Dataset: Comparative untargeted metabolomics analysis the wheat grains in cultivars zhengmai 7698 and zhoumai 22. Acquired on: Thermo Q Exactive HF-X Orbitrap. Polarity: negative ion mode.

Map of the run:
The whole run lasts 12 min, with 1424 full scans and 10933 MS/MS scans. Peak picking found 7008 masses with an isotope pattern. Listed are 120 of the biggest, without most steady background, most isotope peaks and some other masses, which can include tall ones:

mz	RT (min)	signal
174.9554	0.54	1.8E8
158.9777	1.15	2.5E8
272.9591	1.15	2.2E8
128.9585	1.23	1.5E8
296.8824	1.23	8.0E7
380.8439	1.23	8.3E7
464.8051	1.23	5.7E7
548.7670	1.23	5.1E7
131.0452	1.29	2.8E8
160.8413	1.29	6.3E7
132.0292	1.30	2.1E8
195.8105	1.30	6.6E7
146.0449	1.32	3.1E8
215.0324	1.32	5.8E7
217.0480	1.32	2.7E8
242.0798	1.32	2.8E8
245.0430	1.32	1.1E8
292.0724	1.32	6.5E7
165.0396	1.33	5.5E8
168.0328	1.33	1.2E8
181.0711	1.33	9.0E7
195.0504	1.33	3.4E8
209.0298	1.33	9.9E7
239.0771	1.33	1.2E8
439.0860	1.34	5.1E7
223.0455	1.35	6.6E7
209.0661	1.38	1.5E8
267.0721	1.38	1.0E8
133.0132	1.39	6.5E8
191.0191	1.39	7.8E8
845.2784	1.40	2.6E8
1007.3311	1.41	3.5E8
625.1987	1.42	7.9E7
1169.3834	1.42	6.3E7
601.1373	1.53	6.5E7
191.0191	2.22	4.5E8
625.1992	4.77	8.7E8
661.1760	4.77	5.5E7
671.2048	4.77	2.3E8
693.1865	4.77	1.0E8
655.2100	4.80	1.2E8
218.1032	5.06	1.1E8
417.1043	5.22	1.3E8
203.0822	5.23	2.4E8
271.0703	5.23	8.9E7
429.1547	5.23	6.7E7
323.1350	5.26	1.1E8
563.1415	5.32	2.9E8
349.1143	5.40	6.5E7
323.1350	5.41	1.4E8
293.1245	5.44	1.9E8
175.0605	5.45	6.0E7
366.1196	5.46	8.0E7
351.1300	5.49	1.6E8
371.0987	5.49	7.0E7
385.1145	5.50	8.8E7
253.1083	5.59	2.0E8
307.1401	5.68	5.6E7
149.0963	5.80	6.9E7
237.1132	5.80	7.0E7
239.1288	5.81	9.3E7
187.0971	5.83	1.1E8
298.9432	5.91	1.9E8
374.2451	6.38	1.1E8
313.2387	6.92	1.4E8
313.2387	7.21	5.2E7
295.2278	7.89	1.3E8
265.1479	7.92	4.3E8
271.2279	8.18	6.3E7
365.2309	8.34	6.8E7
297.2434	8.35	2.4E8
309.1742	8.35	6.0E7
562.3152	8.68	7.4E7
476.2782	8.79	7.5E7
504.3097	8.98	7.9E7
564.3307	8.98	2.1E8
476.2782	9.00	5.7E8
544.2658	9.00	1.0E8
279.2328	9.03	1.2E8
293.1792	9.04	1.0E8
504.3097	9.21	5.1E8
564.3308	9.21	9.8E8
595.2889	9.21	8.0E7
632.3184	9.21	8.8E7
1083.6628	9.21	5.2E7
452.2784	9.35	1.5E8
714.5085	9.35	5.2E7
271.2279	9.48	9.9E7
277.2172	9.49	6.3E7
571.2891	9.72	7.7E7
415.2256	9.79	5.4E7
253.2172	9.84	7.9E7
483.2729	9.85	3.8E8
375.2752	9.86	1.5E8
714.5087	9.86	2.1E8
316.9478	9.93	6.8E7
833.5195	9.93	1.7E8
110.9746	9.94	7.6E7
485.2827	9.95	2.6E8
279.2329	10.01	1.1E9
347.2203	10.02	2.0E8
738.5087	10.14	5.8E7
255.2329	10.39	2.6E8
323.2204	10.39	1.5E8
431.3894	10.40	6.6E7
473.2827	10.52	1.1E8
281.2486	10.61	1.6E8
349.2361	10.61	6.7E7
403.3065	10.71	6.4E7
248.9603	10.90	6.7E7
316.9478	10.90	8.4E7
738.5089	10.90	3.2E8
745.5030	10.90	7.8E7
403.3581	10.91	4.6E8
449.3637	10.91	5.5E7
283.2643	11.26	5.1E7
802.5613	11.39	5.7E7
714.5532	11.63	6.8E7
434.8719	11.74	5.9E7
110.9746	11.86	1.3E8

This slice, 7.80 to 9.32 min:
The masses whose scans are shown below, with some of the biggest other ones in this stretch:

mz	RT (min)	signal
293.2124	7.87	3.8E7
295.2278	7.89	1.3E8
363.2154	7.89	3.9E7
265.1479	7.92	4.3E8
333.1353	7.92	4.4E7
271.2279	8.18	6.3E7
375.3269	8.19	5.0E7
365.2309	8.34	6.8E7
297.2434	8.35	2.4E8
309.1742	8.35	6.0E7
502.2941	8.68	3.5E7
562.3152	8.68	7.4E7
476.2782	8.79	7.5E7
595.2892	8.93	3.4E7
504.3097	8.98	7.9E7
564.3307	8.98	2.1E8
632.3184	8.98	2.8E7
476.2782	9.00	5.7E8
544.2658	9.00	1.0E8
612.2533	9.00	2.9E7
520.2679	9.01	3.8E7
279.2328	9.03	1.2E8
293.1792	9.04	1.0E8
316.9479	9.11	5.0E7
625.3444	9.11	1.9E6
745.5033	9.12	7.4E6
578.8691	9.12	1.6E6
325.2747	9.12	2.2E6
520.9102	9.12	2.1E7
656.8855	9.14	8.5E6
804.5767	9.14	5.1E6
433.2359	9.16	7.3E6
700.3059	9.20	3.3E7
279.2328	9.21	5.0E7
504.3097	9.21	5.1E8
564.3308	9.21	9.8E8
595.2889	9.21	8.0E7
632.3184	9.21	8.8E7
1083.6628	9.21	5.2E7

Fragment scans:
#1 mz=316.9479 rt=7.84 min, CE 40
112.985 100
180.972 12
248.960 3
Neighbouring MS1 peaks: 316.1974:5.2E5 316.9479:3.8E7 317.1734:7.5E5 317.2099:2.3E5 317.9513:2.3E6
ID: Reads as salt cluster ion (C5HO6F6Na2-).

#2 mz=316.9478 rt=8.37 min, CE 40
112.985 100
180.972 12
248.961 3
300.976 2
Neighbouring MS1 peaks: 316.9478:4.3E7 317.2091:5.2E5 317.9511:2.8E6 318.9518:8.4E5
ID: Reads as salt cluster ion (C5HO6F6Na2-).

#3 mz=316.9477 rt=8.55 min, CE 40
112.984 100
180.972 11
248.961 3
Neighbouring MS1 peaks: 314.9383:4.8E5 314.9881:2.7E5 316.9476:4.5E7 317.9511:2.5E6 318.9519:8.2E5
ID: Reads as salt cluster ion (C5HO6F6Na2-).

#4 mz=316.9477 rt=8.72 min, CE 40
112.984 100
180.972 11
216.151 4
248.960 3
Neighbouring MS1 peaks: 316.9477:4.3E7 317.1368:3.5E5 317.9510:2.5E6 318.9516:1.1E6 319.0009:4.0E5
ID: Reads as salt cluster ion (C5HO6F6Na2-).

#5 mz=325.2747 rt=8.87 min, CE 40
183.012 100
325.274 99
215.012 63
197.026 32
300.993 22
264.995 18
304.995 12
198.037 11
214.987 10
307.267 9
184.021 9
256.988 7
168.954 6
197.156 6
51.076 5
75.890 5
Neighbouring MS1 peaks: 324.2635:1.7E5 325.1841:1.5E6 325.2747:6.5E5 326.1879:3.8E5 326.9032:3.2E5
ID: Ion formula probably C20H37O3-. The spectrum may be mixed.

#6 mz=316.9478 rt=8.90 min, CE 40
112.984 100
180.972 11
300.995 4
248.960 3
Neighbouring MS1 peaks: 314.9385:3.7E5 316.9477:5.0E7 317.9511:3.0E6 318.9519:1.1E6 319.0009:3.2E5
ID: Reads as salt cluster ion (C5HO6F6Na2-).

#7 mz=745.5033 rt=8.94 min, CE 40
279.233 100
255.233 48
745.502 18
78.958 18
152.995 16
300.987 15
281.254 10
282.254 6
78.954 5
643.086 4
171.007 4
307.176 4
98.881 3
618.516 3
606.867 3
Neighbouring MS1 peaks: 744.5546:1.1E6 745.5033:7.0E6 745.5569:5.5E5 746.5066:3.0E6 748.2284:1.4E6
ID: [M-H]- of PG 16:0_18:2, C40H75O10P (rule-based lipid annotation). Double-bond positions are not determined.
Peak assignments:
- 78.958: O3P-
- 152.995: C3H6O5P-
- 745.502: precursor

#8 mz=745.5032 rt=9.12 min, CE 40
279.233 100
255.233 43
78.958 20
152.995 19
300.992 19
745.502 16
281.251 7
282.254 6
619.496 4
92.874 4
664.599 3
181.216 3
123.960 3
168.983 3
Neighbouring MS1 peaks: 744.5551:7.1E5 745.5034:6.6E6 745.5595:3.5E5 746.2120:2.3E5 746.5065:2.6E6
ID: phosphatidylglycerol (or its isomer BMP); PG 16:0_18:2; C40H75O10P; [M-H]-. Chain lengths come from the fragments; sn-positions and double-bond positions are open.
Peak assignments:
- 78.958: O3P-
- 152.995: C3H6O5P-
- 745.502: precursor

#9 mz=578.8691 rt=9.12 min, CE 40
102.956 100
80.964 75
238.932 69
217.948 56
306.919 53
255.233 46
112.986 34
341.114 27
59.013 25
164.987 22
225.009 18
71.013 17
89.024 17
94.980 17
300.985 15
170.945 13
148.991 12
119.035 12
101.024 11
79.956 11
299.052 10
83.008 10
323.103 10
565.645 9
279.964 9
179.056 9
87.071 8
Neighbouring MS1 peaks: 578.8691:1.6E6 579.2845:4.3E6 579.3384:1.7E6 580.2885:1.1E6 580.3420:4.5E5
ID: No annotation. The spectrum may be mixed.

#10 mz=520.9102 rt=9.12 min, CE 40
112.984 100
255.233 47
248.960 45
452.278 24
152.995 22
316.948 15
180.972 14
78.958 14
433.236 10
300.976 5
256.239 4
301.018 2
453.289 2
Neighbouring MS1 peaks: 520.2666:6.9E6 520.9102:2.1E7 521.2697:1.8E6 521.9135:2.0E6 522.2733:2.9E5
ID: Reads as salt cluster ion (C8O8F12Na3-).

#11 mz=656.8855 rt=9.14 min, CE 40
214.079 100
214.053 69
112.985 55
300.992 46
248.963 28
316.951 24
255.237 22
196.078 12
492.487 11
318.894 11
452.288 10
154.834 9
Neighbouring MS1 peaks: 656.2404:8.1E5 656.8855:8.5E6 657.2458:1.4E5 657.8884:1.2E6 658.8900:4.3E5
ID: Reads as inorganic or metal-containing ion. This scan alone may not settle the call.

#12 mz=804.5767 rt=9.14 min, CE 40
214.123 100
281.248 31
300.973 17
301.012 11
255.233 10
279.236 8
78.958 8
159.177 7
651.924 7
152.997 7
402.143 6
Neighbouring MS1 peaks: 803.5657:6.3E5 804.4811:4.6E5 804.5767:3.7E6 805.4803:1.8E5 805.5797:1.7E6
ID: A weak lead: PC 34:1, C42H82NO8P, [M+HCOO]-.
Peak assignments:
- 78.958: O3P-
- 214.123: C14H16NO-
- 281.248: C18H33O2-

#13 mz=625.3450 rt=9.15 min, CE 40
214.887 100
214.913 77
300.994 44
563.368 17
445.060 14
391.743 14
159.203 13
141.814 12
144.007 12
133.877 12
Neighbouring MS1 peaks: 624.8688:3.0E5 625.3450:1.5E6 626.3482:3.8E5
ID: Ion formula probably C29H53O14-. This scan alone may not settle the call. Some main peaks are unassigned, so the spectrum may be mixed.

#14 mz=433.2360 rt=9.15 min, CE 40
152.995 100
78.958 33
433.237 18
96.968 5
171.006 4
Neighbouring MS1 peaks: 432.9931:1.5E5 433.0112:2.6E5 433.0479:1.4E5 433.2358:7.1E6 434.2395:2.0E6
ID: The ion is C21H38O7P-. Likely class: Glycerophospholipids.
Peak assignments:
- 78.958: O3P-
- 96.968: H2O4P-
- 152.995: C3H6O5P-
- 171.006: C3H8O6P-
- 433.237: precursor

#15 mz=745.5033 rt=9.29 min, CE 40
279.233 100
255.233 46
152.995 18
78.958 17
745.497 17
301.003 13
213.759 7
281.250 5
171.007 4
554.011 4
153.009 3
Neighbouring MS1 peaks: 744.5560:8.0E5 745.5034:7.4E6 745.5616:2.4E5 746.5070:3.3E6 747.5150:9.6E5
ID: [M-H]- of PG 16:0_18:2, C40H75O10P (rule-based lipid annotation). Double-bond positions are not determined.
Peak assignments:
- 78.958: O3P-
- 152.995: C3H6O5P-
- 745.497: precursor

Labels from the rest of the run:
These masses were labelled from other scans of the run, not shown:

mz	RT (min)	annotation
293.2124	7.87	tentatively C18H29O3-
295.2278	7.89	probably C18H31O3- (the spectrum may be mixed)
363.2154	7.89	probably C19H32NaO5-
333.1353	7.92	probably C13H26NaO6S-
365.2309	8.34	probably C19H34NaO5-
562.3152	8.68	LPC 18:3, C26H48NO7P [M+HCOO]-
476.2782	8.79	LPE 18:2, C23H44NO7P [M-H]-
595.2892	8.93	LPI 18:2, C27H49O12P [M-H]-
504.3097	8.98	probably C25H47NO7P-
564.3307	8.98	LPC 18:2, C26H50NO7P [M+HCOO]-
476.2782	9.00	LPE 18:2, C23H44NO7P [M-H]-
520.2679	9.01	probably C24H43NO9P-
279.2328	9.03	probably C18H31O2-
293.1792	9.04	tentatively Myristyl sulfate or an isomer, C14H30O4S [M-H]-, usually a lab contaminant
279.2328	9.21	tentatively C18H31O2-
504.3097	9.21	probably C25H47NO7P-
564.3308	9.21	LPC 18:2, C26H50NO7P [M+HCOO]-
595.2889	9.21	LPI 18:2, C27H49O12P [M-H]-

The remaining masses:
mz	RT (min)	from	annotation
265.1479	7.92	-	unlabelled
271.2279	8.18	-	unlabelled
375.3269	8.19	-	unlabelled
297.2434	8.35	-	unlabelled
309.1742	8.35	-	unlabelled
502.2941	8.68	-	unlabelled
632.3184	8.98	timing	probably [M+HCOO+HCOONa]- of the molecule that gives 564.3307 (LPC 18:2)
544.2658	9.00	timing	probably [M-H+HCOONa]- of the molecule that gives 476.2782 (LPE 18:2)
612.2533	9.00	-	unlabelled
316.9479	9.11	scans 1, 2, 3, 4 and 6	probably a salt cluster ion
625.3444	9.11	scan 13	tentatively C29H53O14- (the spectrum may be mixed)
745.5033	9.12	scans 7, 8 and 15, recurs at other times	PG 16:0_18:2 or its isomer BMP, C40H75O10P [M-H]- (perhaps background, or a peak's tail)
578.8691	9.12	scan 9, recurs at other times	unlabelled (perhaps background, or a peak's tail)
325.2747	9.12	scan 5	tentatively C20H37O3- (the spectrum may be mixed)
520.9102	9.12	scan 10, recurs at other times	probably a salt cluster ion (perhaps background, or a peak's tail)
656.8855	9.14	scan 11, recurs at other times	probably an inorganic or metal-containing ion (perhaps background, or a peak's tail)
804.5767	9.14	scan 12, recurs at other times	tentatively PC 34:1, C42H82NO8P [M+HCOO]- (perhaps background, or a peak's tail)
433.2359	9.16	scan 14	C21H38O7P-
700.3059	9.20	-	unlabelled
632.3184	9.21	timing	probably [M+HCOO+HCOONa]- of the molecule that gives 564.3308 (LPC 18:2)
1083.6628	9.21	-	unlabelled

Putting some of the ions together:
- At 8.98 min, 2 masses probably come from one molecule, LPC 18:2 (C26H50NO7P): 564.3307 [M+HCOO]- and 632.3184 [M+HCOO+HCOONa]-.
- At 9.00 min, 2 masses probably come from one molecule, LPE 18:2 (C23H44NO7P): 476.2782 [M-H]- and 544.2658 [M-H+HCOONa]-.
- At 9.21 min, 2 masses probably come from one molecule, LPC 18:2 (C26H50NO7P): 564.3308 [M+HCOO]- and 632.3184 [M+HCOO+HCOONa]-.